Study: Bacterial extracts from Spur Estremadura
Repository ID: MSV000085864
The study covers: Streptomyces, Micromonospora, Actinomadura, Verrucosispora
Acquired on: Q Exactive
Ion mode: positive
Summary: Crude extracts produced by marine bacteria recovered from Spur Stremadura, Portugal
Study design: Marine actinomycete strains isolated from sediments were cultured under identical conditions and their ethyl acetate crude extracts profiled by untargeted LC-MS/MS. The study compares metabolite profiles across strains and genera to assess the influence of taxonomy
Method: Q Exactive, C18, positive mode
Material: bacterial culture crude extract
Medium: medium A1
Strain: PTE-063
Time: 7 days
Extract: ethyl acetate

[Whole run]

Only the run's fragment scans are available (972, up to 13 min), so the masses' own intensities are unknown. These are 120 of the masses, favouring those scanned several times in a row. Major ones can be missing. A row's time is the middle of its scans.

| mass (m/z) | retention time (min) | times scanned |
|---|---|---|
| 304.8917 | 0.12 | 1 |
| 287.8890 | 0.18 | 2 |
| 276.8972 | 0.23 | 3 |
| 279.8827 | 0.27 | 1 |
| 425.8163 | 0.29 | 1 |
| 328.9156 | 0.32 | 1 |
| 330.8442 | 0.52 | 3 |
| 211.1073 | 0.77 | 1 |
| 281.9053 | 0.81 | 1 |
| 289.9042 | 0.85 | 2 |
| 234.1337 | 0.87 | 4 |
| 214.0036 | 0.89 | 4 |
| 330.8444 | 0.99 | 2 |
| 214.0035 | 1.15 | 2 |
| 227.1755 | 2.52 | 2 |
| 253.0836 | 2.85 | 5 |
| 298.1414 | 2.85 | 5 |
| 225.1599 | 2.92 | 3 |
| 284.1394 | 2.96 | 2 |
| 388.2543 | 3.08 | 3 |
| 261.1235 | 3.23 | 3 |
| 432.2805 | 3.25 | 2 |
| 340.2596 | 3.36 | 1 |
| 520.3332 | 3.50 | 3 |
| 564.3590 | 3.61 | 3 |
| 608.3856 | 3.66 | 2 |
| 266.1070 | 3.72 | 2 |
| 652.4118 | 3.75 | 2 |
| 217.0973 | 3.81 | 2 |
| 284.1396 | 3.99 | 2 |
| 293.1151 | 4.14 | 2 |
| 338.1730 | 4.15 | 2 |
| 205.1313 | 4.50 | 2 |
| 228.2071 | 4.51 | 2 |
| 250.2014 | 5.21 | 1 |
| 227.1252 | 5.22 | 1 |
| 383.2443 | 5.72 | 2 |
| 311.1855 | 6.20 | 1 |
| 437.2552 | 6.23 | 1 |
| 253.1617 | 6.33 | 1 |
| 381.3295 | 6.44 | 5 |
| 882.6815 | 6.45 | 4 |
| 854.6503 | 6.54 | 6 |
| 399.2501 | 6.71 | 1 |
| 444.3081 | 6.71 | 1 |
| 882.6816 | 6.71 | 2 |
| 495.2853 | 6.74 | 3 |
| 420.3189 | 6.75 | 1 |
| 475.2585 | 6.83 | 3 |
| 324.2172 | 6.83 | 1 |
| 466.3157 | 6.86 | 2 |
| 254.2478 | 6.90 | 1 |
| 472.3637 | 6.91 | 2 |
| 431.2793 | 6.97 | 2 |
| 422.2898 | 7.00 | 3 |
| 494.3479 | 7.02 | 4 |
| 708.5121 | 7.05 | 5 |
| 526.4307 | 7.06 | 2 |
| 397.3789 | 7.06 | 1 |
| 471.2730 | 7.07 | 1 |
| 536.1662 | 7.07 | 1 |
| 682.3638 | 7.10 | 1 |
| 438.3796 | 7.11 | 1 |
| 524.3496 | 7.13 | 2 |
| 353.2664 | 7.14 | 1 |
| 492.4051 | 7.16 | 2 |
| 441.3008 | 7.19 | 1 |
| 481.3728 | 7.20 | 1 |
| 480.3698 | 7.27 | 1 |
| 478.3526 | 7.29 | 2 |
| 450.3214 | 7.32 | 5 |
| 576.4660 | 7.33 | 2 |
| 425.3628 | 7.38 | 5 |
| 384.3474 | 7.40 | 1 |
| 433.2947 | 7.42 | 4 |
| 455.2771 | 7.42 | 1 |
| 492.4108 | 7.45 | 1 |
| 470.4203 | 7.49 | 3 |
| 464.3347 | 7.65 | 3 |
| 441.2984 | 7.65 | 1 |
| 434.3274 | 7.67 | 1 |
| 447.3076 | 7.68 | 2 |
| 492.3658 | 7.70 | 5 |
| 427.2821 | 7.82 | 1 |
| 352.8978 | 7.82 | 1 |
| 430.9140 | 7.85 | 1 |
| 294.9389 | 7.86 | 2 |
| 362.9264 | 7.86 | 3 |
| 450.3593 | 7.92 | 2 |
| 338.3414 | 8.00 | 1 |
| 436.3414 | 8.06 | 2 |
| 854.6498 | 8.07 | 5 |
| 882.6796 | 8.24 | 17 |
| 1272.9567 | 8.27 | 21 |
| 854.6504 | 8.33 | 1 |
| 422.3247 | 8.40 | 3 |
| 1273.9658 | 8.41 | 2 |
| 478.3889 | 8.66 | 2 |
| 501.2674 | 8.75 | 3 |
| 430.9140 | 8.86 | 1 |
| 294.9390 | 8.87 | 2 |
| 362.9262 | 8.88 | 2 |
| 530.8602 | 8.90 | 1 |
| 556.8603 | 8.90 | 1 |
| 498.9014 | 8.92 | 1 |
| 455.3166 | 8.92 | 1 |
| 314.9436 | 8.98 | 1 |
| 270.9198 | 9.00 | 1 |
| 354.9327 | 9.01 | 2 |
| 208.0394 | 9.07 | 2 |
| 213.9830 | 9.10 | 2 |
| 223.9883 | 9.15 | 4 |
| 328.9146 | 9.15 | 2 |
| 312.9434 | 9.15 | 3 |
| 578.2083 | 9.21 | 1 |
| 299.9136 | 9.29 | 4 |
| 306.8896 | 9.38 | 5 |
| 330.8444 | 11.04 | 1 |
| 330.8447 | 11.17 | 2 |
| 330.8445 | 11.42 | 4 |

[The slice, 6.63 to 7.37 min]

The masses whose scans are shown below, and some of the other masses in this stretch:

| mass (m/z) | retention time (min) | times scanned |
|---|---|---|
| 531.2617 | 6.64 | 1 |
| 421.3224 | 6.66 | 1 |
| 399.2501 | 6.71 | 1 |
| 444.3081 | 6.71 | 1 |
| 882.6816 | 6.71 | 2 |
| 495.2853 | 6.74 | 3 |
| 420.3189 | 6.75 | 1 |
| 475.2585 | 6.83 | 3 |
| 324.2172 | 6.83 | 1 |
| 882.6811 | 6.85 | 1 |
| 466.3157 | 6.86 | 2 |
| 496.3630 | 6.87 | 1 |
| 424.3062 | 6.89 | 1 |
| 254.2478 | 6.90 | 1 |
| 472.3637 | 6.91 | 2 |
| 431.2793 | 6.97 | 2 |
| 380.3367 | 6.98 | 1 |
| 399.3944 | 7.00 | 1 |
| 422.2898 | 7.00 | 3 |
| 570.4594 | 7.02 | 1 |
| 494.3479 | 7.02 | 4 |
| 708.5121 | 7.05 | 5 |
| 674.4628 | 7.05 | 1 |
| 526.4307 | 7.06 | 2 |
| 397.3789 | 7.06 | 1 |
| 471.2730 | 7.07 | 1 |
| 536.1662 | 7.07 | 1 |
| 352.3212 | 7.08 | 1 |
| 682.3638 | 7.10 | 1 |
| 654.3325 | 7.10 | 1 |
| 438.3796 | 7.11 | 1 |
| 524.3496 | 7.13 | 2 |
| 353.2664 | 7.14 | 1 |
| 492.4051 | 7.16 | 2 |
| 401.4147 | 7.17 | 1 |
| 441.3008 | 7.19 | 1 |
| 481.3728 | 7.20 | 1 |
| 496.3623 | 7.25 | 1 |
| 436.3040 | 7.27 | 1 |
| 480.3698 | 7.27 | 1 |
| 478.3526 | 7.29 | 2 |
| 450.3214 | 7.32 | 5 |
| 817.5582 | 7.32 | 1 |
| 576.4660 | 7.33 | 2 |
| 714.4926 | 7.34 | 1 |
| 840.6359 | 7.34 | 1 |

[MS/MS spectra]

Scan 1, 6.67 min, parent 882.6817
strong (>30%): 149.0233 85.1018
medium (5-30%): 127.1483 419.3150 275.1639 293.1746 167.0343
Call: By mass alone: 127.1483 C9H19+, 85.1018 C6H13+. No confident formula. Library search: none.

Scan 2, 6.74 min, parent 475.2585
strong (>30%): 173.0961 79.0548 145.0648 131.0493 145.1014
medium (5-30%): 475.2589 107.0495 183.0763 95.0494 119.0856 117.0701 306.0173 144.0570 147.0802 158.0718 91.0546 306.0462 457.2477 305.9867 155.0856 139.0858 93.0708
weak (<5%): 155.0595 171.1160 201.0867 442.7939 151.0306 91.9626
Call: Formula candidates: C29H35N2O4+, score 0.85. If right, neutral C29H34N2O4, [M+H]+. If C29H35N2O4+: assigned ions: 457.2477 C29H33N2O3+, 201.0867 C8H13N2O4+, 183.0763 C8H11N2O3+, 173.0961 C12H13O+, 155.0856 C12H11+, 147.0802 C10H11O+, 145.1014 C11H13+, 145.0648 C10H9O+, 131.0493 C9H7O+, 119.0856 C9H11+, 117.0701 C9H9+, 107.0495 C7H7O+, 95.0494 C6H7O+, 93.0708 C7H9+, 91.0546 C7H7+, 79.0548 C6H7+. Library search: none.

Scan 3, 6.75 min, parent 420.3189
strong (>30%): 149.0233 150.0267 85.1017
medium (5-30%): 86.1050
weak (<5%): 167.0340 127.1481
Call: Ion C26H43O4+, likely [M+H]+ of C26H42O4; structure open. What was isolated is the M+1 isotope of that ion. Confidence 0.86.

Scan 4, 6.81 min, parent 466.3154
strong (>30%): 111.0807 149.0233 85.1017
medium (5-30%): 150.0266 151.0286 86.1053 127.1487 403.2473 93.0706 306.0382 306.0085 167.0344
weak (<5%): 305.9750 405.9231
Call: Ion C26H44NO6+, likely [M+NH4]+ of C26H40O6; structure open. Confidence 0.70.
Assigned peaks: 403.2473 C24H35O5+; 167.0344 C8H7O4+; 149.0233 C8H5O3+; 127.1487 C9H19+; 111.0807 C7H11O+; 93.0706 C7H9+; 85.1017 C6H13+

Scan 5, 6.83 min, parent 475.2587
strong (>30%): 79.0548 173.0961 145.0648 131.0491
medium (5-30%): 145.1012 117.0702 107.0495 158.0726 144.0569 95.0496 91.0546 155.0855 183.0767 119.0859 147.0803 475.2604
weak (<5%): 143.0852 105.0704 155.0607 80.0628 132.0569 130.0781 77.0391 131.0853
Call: Formula candidates: C29H35N2O4+, score 0.55. If right, neutral C29H34N2O4, [M+H]+. If C29H35N2O4+: fragments: 183.0767 C8H11N2O3+, 173.0961 C12H13O+, 155.0855 C12H11+, 155.0607 C10H7N2+, 147.0803 C10H11O+, 145.1012 C11H13+, 145.0648 C10H9O+, 143.0852 C11H11+, 131.0491 C9H7O+, 119.0859 C9H11+, 117.0702 C9H9+, 107.0495 C7H7O+, 105.0704 C8H9+, 95.0496 C6H7O+, 91.0546 C7H7+, 79.0548 C6H7+. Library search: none.

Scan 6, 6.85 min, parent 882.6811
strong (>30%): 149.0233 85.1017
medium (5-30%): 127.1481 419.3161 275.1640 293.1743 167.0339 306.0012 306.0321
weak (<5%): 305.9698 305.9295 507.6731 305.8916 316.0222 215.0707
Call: By mass alone: 127.1481 C9H19+, 85.1017 C6H13+. No confident formula. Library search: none.

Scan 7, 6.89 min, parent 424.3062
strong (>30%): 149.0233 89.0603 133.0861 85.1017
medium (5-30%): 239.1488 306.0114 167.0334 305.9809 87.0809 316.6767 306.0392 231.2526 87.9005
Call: Ion C24H42NO5+, likely [M+NH4]+ of C24H38O5; structure open. Confidence 0.71.
Assigned peaks: 167.0334 C8H7O4+; 149.0233 C8H5O3+; 87.0809 C5H11O+; 85.1017 C6H13+

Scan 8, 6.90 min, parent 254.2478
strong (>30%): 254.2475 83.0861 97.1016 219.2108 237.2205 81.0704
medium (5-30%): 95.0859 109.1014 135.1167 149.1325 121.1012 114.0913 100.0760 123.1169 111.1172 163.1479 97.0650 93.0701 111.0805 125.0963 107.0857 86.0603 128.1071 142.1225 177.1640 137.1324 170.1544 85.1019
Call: Ion C16H32NO+, likely [M+H]+ of C16H31NO; structure open. Confidence 0.73.
Assigned peaks: 254.2475 precursor; 237.2205 C16H29O+ loss of NH3; 219.2108 C16H27+ loss of H2O + NH3; 177.1640 C13H21+; 170.1544 C10H20NO+ loss of C6H12; 142.1225 C8H16NO+; 137.1324 C10H17+; 135.1167 C10H15+; 128.1071 C7H14NO+; 125.0963 C8H13O+; 123.1169 C9H15+; 121.1012 C9H13+; 114.0913 C6H12NO+; 111.1172 C8H15+; 111.0805 C7H11O+; 109.1014 C8H13+; 107.0857 C8H11+; 100.0760 C5H10NO+; 97.1016 C7H13+; 97.0650 C6H9O+; 95.0859 C7H11+; 93.0701 C7H9+; 86.0603 C4H8NO+; 85.1019 C6H13+; 83.0861 C6H11+; 81.0704 C6H9+

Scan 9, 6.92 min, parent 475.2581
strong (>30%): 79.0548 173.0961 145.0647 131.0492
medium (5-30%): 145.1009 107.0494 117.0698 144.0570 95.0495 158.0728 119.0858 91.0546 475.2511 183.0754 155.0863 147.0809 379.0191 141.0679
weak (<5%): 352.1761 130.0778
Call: By mass alone: 155.0863 C12H11+, 145.1009 C11H13+, 119.0858 C9H11+, 117.0698 C9H9+, 107.0494 C7H7O+, 95.0495 C6H7O+, 91.0546 C7H7+, 79.0548 C6H7+. No confident formula. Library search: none.

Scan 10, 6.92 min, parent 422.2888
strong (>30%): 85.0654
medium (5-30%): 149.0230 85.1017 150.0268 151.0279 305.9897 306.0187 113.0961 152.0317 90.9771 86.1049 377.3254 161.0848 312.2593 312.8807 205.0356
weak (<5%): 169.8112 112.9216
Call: Best ion formula, uncertain: C24H40NO5+. A better scan would help confirm this. Confidence 0.67.
Assigned peaks: 149.0230 C8H5O3+; 113.0961 C7H13O+; 85.1017 C6H13+; 85.0654 C5H9O+

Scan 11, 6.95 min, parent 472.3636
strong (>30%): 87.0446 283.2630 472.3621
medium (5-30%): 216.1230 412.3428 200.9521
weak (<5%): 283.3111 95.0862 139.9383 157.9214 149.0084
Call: Ion C26H50NO6+, likely [M+H]+ of C26H49NO6; structure open. Confidence 0.88.
Candidates for C26H49NO6 [M+H]+, with the chance of each: CCCCCCCCCCCCCCCC(=O)OCCN(CCOC(C)=O)CCOC(C)=O (in silico), p=17%; other, p=83%
Assigned peaks: 472.3621 precursor; 412.3428 C24H46NO4+ loss of C2H4O2; 283.2630 C18H35O2+; 216.1230 C10H18NO4+; 87.0446 C4H7O2+

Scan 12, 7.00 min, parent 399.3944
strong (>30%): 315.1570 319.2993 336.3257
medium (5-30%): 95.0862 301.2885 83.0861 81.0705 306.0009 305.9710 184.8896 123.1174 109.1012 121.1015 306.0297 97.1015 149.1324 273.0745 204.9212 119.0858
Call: By mass alone: 149.1324 C11H17+, 123.1174 C9H15+, 121.1015 C9H13+, 119.0858 C9H11+, 109.1012 C8H13+, 97.1015 C7H13+, 95.0862 C7H11+, 83.0861 C6H11+, 81.0705 C6H9+. No confident formula. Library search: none.

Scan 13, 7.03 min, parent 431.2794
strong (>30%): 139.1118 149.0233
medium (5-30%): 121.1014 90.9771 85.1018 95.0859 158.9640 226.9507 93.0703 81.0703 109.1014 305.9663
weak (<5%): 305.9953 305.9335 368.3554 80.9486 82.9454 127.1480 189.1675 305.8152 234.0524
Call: Formula candidates: C26H39O5+, score 0.67. If right, neutral C26H38O5, [M+H]+. If C26H39O5+: peaks explained: 149.0233 C8H5O3+, 139.1118 C9H15O+, 121.1014 C9H13+, 109.1014 C8H13+, 95.0859 C7H11+, 93.0703 C7H9+, 85.1018 C6H13+, 81.0703 C6H9+. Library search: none.

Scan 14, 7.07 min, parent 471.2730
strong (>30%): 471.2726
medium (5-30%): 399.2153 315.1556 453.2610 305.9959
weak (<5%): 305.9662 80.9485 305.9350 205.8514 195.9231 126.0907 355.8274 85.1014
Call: Best ion formula, uncertain: C26H40NaO6+. A better scan would help confirm this. Confidence 0.76.
Candidates for C26H40O6 [M+Na]+, with the chance of each: CC(CCOC(=O)c1ccccc1C(=O)OCCC(C)CC(C)(C)C(=O)O)CC(C)(C)C (in silico), p=5%; CC(C)CC(CC(C)C)OC(=O)c1ccccc1C(=O)OC(CC(C)C)CC(C)C(=O)O (in silico), p=5%; 2-(17-carboxyheptadecan-7-yloxycarbonyl)benzoic acid, CCCCCCC(CCCCCCCCCCC(=O)O)OC(=O)c1ccccc1C(=O)O, p=3%; other, p=87%
Assigned peaks: 471.2726 precursor; 453.2610 C26H38NaO5+ loss of H2O; 315.1556 C17H24NaO4+; 85.1014 C6H13+

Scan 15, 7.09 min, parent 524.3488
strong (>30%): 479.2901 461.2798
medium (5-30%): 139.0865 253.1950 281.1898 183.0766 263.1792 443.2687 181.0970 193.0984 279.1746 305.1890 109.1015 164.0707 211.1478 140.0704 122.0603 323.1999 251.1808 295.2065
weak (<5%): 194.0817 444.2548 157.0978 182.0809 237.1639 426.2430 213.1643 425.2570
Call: Neutral losses: C2H7N to 479.2901. By mass alone: 122.0603 C7H8NO+, 109.1015 C8H13+. Formula candidates: C31H46N3O4+, score 0.31. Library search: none.

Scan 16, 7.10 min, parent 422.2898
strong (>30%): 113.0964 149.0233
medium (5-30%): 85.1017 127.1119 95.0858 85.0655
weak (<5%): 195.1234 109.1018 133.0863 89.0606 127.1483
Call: Best ion formula, uncertain: C24H40NO5+. A better scan would help confirm this. Confidence 0.85.
Assigned peaks: 149.0233 C8H5O3+; 127.1119 C8H15O+; 113.0964 C7H13O+; 95.0858 C7H11+; 85.1017 C6H13+; 85.0655 C5H9O+

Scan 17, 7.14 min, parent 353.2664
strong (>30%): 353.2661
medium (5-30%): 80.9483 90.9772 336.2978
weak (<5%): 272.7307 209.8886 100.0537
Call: Best ion formula, uncertain: C19H38NaO4+. May be an in-source fragment.

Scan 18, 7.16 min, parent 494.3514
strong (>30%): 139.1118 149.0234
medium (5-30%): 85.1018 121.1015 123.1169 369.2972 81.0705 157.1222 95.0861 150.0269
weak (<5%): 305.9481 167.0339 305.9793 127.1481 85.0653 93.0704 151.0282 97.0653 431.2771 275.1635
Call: By mass alone: 123.1169 C9H15+, 121.1015 C9H13+, 95.0861 C7H11+, 85.1018 C6H13+, 81.0705 C6H9+. No confident formula. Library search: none.

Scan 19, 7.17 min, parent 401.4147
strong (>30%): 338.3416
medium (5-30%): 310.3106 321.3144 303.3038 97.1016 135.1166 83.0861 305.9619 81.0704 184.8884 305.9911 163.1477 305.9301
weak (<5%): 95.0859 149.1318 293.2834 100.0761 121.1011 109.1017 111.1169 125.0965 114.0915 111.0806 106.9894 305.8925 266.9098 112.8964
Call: By mass alone: 163.1477 C12H19+, 135.1166 C10H15+, 97.1016 C7H13+, 83.0861 C6H11+, 81.0704 C6H9+. No confident formula. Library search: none.

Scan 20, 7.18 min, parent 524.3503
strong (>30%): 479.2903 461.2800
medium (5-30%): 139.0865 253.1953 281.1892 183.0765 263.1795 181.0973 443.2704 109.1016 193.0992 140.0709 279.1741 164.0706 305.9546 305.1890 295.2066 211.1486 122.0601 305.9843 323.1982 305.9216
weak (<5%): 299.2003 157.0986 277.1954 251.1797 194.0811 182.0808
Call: By mass alone: 140.0709 C7H10NO2+, 109.1016 C8H13+. No confident formula. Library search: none.

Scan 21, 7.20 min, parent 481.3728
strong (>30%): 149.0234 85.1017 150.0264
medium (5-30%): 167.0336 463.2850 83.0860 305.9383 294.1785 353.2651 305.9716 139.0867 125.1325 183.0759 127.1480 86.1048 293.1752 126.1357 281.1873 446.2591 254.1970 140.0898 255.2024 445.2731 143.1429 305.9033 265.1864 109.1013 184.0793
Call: Best ion formula, uncertain: C28H50NO5+. What was isolated is the M+1 isotope of that ion. Confidence 0.69.

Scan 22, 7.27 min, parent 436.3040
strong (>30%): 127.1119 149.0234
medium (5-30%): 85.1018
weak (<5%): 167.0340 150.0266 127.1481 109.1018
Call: Best ion formula, uncertain: C25H42NO5+. Confidence 0.65.
Assigned peaks: 167.0340 C8H7O4+; 149.0234 C8H5O3+; 127.1119 C8H15O+; 85.1018 C6H13+

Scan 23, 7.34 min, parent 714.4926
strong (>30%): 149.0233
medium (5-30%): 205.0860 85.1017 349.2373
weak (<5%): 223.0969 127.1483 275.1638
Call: Formula candidates: C42H68NO8+, score 0.56; C35H73NO11P+, score 0.37. If right, neutral C42H67NO8, [M+H]+. If C42H68NO8+: assigned product ions: 349.2373 C21H33O4+, 205.0860 C12H13O3+, 149.0233 C8H5O3+, 85.1017 C6H13+. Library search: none.

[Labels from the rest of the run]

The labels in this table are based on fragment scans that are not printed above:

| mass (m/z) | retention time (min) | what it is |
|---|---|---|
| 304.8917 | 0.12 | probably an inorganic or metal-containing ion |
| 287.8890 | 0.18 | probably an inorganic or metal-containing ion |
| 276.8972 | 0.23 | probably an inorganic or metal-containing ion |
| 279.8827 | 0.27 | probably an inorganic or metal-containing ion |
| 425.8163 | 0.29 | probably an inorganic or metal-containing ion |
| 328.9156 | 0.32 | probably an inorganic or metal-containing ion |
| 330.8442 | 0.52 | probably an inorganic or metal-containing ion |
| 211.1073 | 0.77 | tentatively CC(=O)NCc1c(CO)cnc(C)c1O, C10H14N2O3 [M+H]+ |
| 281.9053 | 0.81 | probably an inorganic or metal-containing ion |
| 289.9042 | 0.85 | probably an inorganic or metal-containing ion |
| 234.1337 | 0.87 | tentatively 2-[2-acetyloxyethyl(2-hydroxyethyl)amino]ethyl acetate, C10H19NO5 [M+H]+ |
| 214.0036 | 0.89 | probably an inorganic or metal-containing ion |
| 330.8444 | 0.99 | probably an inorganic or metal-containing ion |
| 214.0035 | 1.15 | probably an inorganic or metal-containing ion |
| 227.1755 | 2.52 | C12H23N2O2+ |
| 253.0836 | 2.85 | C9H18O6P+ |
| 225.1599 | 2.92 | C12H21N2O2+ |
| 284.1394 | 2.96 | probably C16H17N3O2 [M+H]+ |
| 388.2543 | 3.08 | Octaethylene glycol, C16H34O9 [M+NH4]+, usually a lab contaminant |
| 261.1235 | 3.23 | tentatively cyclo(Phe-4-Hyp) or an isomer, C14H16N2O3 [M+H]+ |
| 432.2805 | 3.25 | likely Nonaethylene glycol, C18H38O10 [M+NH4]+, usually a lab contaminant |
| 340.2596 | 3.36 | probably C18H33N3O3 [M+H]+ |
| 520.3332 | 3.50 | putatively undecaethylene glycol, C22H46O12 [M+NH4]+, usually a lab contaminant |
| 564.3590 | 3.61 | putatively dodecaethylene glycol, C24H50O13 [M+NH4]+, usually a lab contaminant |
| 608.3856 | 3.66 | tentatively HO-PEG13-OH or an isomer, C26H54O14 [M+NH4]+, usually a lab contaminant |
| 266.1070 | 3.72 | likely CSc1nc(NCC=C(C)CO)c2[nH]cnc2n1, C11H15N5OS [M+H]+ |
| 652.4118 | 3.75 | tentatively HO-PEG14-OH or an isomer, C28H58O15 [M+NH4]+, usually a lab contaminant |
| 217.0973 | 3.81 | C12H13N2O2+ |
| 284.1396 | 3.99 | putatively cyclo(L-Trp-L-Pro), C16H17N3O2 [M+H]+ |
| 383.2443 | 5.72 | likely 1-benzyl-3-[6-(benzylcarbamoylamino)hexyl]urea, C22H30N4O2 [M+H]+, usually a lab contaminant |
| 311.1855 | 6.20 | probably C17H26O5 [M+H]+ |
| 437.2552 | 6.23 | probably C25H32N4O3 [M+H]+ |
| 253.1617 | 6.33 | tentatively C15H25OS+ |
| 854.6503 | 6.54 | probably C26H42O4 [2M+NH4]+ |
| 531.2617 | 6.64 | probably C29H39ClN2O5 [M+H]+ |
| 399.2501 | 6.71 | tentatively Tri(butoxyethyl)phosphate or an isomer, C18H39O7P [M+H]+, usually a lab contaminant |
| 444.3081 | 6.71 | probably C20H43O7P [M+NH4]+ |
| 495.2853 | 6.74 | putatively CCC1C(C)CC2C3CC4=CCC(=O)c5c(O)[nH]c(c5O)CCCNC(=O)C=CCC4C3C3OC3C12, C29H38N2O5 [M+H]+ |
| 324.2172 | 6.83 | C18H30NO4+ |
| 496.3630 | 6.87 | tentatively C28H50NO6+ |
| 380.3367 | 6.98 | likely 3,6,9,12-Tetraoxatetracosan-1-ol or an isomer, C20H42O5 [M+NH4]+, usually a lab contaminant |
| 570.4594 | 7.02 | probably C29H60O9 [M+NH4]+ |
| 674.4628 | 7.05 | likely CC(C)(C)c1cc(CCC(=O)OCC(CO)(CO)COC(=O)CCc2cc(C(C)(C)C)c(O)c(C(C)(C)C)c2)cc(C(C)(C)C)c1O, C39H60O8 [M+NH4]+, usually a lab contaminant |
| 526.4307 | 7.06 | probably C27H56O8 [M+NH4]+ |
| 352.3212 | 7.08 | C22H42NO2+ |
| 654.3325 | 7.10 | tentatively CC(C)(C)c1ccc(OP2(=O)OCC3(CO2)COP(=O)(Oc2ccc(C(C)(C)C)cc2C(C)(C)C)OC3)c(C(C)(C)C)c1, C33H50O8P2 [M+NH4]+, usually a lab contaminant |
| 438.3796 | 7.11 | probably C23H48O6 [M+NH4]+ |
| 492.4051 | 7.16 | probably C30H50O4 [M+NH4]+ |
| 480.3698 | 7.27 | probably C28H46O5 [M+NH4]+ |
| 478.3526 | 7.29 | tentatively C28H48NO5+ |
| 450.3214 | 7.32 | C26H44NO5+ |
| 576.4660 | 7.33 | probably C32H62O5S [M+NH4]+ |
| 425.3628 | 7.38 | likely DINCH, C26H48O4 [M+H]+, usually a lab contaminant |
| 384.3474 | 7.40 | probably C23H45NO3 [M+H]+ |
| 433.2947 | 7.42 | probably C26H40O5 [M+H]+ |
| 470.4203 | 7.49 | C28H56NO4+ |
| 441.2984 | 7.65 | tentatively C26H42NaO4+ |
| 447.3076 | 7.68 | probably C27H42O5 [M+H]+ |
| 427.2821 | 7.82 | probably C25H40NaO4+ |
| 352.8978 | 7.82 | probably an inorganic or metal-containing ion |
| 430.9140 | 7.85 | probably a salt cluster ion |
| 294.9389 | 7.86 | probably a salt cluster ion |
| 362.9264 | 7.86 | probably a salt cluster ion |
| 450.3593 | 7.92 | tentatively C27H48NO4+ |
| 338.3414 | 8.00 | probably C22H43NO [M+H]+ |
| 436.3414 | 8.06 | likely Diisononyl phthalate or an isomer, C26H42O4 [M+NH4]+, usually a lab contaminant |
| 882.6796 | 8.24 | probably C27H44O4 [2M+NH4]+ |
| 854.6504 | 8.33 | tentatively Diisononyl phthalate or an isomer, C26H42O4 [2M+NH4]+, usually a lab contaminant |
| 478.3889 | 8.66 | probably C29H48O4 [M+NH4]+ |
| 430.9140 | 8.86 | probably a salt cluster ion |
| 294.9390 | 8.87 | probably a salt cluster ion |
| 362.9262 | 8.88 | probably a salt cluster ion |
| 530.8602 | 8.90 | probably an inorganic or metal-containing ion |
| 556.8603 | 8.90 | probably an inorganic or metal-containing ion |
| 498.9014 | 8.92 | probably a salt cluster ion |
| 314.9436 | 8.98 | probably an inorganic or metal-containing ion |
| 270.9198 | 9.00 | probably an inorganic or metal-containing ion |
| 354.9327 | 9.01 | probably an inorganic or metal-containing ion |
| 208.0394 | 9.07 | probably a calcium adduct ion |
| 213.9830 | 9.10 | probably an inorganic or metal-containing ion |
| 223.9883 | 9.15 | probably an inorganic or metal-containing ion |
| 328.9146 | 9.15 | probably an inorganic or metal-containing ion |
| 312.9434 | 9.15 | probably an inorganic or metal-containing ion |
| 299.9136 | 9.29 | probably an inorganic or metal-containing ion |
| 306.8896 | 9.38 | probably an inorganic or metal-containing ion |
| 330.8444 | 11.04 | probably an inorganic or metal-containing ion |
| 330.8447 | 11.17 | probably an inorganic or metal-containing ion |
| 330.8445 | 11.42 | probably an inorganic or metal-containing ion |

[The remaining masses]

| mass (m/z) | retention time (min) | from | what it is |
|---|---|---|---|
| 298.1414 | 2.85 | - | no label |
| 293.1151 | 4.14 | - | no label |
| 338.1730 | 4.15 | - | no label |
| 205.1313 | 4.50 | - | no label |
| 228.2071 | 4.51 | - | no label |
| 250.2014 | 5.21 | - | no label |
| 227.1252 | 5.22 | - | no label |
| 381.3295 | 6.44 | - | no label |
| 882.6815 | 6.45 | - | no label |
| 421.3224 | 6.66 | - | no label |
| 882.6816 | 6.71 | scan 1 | no label |
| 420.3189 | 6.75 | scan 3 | perhaps an isotope peak of C26H43O4+ |
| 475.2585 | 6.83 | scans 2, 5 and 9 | no label |
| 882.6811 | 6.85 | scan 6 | no label |
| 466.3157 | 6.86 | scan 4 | probably C26H40O6 [M+NH4]+ |
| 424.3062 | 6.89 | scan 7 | probably C24H38O5 [M+NH4]+ |
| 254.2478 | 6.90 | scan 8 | probably C16H31NO [M+H]+ |
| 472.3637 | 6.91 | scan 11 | probably C26H49NO6 [M+H]+ |
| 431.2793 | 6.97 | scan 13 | no label |
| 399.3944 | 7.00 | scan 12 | no label |
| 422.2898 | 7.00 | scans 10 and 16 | tentatively C24H40NO5+ |
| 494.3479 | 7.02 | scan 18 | no label |
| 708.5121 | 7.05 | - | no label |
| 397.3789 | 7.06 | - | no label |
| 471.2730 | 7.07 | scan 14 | tentatively C26H40NaO6+ |
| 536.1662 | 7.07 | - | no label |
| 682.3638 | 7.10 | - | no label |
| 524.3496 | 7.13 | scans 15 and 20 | no label |
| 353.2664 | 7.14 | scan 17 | tentatively C19H38NaO4+ |
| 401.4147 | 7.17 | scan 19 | no label |
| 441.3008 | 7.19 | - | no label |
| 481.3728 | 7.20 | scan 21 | perhaps an isotope peak of C28H50NO5+ |
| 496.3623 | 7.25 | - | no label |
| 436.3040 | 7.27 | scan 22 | tentatively C25H42NO5+ |
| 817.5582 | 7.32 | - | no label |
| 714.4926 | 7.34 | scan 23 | no label |
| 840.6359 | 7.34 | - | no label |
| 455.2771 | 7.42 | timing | probably [M+Na]+ of the molecule that gives 433.2947 (C26H40O5) |
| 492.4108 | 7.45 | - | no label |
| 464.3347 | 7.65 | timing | probably [M+NH4]+ of the molecule that gives 447.3076 (C27H42O5) |
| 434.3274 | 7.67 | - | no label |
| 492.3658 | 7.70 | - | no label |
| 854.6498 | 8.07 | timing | probably [2M+NH4]+ of the molecule that gives 436.3414 (likely Diisononyl phthalate or an isomer), usually a lab contaminant |
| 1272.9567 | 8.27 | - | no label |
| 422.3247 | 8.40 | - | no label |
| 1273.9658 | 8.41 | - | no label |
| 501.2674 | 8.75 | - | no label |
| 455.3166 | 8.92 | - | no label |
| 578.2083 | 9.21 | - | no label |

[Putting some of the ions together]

- At 7.42 min, 2 masses probably come from one molecule, C26H40O5: 433.2947 [M+H]+ and 455.2771 [M+Na]+.
- At 7.68 min, 2 masses probably come from one molecule, C27H42O5: 447.3076 [M+H]+ and 464.3347 [M+NH4]+.
- At 8.06 min, 2 masses probably come from one molecule, likely Diisononyl phthalate or an isomer (C26H42O4), usually a lab contaminant: 436.3414 [M+NH4]+ and 854.6498 [2M+NH4]+.